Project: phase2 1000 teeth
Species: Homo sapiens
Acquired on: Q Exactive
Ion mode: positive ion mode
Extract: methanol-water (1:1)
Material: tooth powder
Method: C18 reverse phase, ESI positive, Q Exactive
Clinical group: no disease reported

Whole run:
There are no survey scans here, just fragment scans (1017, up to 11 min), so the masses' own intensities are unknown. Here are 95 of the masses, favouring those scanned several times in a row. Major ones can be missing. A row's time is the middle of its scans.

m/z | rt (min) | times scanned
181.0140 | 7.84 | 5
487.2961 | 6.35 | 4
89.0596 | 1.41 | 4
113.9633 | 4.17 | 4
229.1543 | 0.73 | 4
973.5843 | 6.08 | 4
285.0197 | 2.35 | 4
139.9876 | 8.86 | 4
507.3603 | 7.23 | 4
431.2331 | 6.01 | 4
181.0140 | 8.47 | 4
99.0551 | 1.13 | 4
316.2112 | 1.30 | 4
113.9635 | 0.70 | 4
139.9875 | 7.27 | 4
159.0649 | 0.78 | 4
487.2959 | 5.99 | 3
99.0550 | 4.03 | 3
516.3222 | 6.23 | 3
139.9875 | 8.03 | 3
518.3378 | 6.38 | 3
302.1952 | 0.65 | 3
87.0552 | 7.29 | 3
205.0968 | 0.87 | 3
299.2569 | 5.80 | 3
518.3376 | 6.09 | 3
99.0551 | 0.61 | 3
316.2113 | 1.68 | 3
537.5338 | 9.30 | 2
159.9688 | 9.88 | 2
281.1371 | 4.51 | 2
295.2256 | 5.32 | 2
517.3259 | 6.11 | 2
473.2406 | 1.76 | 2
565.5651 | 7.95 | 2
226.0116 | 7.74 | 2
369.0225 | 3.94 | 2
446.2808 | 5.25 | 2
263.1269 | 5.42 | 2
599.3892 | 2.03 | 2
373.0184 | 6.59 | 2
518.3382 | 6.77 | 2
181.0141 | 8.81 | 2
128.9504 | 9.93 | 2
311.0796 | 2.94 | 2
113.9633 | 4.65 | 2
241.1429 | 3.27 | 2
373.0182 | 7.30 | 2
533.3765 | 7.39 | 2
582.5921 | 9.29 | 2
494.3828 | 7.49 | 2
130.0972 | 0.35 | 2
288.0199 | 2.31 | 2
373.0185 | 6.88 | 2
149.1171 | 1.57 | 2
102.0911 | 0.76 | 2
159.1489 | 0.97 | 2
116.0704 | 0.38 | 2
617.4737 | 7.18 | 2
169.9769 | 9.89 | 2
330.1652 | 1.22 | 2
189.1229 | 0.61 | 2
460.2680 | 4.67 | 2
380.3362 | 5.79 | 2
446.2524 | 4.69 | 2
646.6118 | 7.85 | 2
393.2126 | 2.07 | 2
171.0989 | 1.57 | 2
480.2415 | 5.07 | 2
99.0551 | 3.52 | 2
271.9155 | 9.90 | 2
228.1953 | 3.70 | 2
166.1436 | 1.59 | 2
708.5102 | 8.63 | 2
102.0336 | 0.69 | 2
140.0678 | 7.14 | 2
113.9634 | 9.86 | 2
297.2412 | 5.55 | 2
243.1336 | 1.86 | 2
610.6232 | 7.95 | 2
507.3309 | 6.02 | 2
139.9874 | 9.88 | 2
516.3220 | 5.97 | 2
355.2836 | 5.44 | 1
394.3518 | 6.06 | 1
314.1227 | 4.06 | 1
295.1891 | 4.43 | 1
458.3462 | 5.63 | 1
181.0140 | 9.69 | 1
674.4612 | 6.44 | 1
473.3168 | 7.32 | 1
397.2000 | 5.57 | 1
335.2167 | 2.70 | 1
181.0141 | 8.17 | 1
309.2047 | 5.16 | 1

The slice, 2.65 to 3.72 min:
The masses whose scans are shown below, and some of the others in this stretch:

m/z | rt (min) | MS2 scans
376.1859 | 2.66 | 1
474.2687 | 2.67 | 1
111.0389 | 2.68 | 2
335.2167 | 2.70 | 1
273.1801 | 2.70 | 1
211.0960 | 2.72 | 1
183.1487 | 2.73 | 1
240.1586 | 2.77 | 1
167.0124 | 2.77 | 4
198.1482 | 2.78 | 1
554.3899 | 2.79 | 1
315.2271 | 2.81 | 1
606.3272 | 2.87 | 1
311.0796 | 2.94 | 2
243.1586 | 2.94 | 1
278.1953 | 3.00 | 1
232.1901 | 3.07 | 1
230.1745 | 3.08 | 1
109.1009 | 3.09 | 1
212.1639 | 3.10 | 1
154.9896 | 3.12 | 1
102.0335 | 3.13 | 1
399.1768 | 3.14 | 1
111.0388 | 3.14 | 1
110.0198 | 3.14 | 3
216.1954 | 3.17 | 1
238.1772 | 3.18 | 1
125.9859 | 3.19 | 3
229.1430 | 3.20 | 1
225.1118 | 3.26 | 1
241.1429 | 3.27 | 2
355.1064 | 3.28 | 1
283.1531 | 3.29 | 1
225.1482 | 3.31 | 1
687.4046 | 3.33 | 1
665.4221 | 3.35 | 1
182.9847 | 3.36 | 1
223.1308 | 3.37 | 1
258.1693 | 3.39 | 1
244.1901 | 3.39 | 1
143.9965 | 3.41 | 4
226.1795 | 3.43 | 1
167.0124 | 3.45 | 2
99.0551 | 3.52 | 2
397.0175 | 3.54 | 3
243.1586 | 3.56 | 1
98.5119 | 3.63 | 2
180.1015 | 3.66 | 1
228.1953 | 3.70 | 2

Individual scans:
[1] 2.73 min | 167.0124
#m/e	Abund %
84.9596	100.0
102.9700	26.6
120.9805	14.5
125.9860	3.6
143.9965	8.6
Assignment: Likely inorganic or metal-containing ion.

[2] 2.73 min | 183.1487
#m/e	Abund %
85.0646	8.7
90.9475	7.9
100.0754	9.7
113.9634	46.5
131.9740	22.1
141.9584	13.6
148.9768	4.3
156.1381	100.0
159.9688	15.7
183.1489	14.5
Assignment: Likely formula C10H18N2O ([M+H]+, ion C10H19N2O+).
Peaks: 85.0646: C5H9O+ loss of C5H10N2; 100.0754: C5H10NO+ loss of C5H9N; 156.1381: C9H18NO+ loss of HCN; 183.1489: precursor

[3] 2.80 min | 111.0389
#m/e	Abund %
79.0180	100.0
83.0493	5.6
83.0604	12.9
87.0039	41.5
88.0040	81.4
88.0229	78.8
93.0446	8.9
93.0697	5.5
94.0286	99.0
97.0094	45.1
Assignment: No annotation.

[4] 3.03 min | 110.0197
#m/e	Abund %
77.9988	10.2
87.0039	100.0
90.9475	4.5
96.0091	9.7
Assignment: Likely inorganic or metal-containing ion.

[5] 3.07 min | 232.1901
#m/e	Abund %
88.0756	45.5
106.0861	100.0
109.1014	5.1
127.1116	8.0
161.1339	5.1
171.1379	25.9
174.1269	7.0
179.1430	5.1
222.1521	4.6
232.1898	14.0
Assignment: Likely N,N-bis(2-hydroxyethyl)octanamide, CCCCCCCC(=O)N(CCO)CCO (C12H25NO3, [M+H]+).
Candidates for C12H25NO3 [M+H]+, with the chance of each: N,N-bis(2-hydroxyethyl)octanamide, CCCCCCCC(=O)N(CCO)CCO 77%; other 23%
Peaks: 88.0756: C4H10NO+ loss of C8H16O2; 106.0861: C4H12NO2+ loss of C8H14O; 109.1014: C8H13+; 127.1116: C8H15O+ loss of C4H11NO2; 171.1379: C10H19O2+ loss of C2H7NO; 179.1430: C12H19O+ loss of 2 H2O + NH3; 232.1898: precursor

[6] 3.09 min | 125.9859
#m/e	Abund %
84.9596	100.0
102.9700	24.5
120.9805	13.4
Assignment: Likely calcium adduct ion: CaC3H4NO2+.

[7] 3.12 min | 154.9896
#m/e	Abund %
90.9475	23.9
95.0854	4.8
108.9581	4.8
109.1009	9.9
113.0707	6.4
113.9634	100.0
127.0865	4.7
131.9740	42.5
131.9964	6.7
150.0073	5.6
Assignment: Likely inorganic or metal-containing ion.

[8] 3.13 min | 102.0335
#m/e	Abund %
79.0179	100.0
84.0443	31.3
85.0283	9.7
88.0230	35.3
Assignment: Unassigned.

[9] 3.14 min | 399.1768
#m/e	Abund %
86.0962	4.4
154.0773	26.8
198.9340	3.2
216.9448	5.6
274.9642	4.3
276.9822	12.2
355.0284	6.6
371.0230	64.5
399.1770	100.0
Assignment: Best ion formula, uncertain: C21H28NaO6+. Another ion of the same compound would help confirm this.

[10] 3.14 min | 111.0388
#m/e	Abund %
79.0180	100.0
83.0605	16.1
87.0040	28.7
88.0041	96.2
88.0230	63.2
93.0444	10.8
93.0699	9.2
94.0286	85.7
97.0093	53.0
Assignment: Unassigned.

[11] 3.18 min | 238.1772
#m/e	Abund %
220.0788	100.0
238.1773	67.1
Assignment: Ion formula C12H25NNaO2+; adduct and structure open. Another ion of the same compound would help confirm this.

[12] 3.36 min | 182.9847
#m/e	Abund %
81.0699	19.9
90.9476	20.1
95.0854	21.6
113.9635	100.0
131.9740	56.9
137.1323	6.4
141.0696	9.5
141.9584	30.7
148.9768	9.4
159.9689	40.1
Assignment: Likely inorganic or metal-containing ion.

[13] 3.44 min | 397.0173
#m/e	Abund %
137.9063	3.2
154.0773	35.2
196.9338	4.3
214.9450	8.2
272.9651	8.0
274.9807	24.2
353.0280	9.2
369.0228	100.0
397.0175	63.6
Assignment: Ranked ion formulas (unconfirmed): C19H14BrN2O3+ 0.33. Neutral losses: CO to 369.0228.

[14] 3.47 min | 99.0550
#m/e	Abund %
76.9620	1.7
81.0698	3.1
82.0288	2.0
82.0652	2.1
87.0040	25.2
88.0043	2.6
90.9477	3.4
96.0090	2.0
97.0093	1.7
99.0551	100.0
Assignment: Best ion formula, uncertain: C4H7N2O+.

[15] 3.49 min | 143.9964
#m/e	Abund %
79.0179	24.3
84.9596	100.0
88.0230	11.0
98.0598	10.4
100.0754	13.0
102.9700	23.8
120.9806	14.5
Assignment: Likely calcium adduct ion: CaC3H6NO3+.

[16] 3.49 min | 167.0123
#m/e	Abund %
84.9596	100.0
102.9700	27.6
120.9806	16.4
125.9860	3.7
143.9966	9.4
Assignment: Likely inorganic or metal-containing ion.

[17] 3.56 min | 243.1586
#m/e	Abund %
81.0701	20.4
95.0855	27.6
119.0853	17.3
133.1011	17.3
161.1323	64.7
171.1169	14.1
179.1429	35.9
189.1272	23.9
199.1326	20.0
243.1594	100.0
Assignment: A weak lead: FA 13:2;O2, C13H22O4, [M+H]+.
Peaks: 81.0701: C6H9+ loss of C7H14O4; 95.0855: C7H11+ loss of C6H12O4; 119.0853: C9H11+; 133.1011: C10H13+; 161.1323: C12H17+; 171.1169: C13H15+; 179.1429: C12H19O+ loss of CH2O2 + H2O; 189.1272: C13H17O+ loss of 3 H2O; 199.1326: C11H19O3+ loss of C2H4O; 243.1594: precursor

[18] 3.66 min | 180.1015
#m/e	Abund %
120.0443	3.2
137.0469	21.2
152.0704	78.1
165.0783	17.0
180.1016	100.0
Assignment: Tentatively ethyl 4-(methylamino)benzoate, CCOC(=O)c1ccc(NC)cc1 (C10H13NO2, [M+H]+). Class: Benzene and substituted derivatives.
Candidates for C10H13NO2 [M+H]+, with the chance of each: ethyl 4-(methylamino)benzoate, CCOC(=O)c1ccc(NC)cc1 54%; other 46%
Peaks: 120.0443: C7H6NO+ loss of C3H8O; 137.0469: C7H7NO2+•; 152.0704: C8H10NO2+ loss of C2H4; 165.0783: C9H11NO2+•; 180.1016: precursor

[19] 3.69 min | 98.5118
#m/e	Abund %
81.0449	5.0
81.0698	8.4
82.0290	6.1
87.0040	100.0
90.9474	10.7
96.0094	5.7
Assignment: Unassigned.

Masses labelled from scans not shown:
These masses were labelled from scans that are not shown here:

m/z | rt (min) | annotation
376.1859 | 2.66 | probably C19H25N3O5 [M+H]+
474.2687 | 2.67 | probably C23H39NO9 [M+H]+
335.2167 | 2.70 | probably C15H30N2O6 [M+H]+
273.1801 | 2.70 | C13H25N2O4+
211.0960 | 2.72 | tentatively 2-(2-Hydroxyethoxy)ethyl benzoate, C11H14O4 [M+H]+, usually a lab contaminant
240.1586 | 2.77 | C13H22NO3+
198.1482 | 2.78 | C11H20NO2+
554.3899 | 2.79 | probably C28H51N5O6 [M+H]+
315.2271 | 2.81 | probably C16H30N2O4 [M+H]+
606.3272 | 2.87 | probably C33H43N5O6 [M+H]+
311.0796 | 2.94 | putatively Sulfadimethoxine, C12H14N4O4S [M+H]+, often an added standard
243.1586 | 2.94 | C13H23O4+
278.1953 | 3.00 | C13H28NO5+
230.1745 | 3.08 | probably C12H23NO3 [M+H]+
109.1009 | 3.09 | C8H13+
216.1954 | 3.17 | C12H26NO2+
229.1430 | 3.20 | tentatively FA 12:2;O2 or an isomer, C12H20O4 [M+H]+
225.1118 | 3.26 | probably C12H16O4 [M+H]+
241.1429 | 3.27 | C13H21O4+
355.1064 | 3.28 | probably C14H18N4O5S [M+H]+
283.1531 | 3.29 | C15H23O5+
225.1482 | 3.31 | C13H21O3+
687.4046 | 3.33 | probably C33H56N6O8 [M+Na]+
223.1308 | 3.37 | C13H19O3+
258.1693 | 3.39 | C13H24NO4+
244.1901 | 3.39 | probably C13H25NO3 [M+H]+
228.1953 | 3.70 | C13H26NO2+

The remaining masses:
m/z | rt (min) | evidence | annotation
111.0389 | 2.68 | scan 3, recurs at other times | unlabelled (perhaps background, or a peak's tail)
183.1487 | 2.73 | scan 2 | probably C10H18N2O [M+H]+
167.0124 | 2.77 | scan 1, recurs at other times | probably an inorganic or metal-containing ion (perhaps background, or a peak's tail)
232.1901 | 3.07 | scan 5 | likely N,N-bis(2-hydroxyethyl)octanamide, C12H25NO3 [M+H]+, usually a lab contaminant
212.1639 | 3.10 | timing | probably [M+H-H2O]+ of the molecule that gives 230.1745 (C12H23NO3)
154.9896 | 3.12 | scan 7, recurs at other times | probably an inorganic or metal-containing ion (perhaps background, or a peak's tail)
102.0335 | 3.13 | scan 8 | unlabelled
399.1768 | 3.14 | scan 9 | tentatively C21H28NaO6+
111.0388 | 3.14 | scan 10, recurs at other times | unlabelled (perhaps background, or a peak's tail)
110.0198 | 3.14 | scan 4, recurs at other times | probably an inorganic or metal-containing ion (perhaps background, or a peak's tail)
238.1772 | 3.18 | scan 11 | probably C12H25NNaO2+
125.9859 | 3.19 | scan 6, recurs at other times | probably a calcium adduct ion (perhaps background, or a peak's tail)
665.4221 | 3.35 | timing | probably [M+H]+ of the molecule that gives 687.4046 (C33H56N6O8)
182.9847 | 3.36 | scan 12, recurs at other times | probably an inorganic or metal-containing ion (perhaps background, or a peak's tail)
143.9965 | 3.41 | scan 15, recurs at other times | probably a calcium adduct ion (perhaps background, or a peak's tail)
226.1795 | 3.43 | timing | probably [M+H-H2O]+ of the molecule that gives 244.1901 (C13H25NO3)
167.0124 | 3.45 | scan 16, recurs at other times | probably an inorganic or metal-containing ion (perhaps background, or a peak's tail)
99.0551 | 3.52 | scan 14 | tentatively C4H7N2O+
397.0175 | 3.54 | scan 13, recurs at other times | unlabelled (perhaps background, or a peak's tail)
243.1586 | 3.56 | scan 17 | tentatively FA 13:2;O2, C13H22O4 [M+H]+
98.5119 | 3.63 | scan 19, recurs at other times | unlabelled (perhaps background, or a peak's tail)
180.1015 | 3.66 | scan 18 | tentatively ethyl 4-(methylamino)benzoate, C10H13NO2 [M+H]+

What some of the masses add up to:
- At 3.08 min, 2 masses probably come from one molecule, C12H23NO3: 230.1745 [M+H]+ and 212.1639 [M+H-H2O]+.
- At 3.33 min, 2 masses probably come from one molecule, C33H56N6O8: 687.4046 [M+Na]+ and 665.4221 [M+H]+.
- At 3.39 min, 2 masses probably come from one molecule, C13H25NO3: 244.1901 [M+H]+ and 226.1795 [M+H-H2O]+.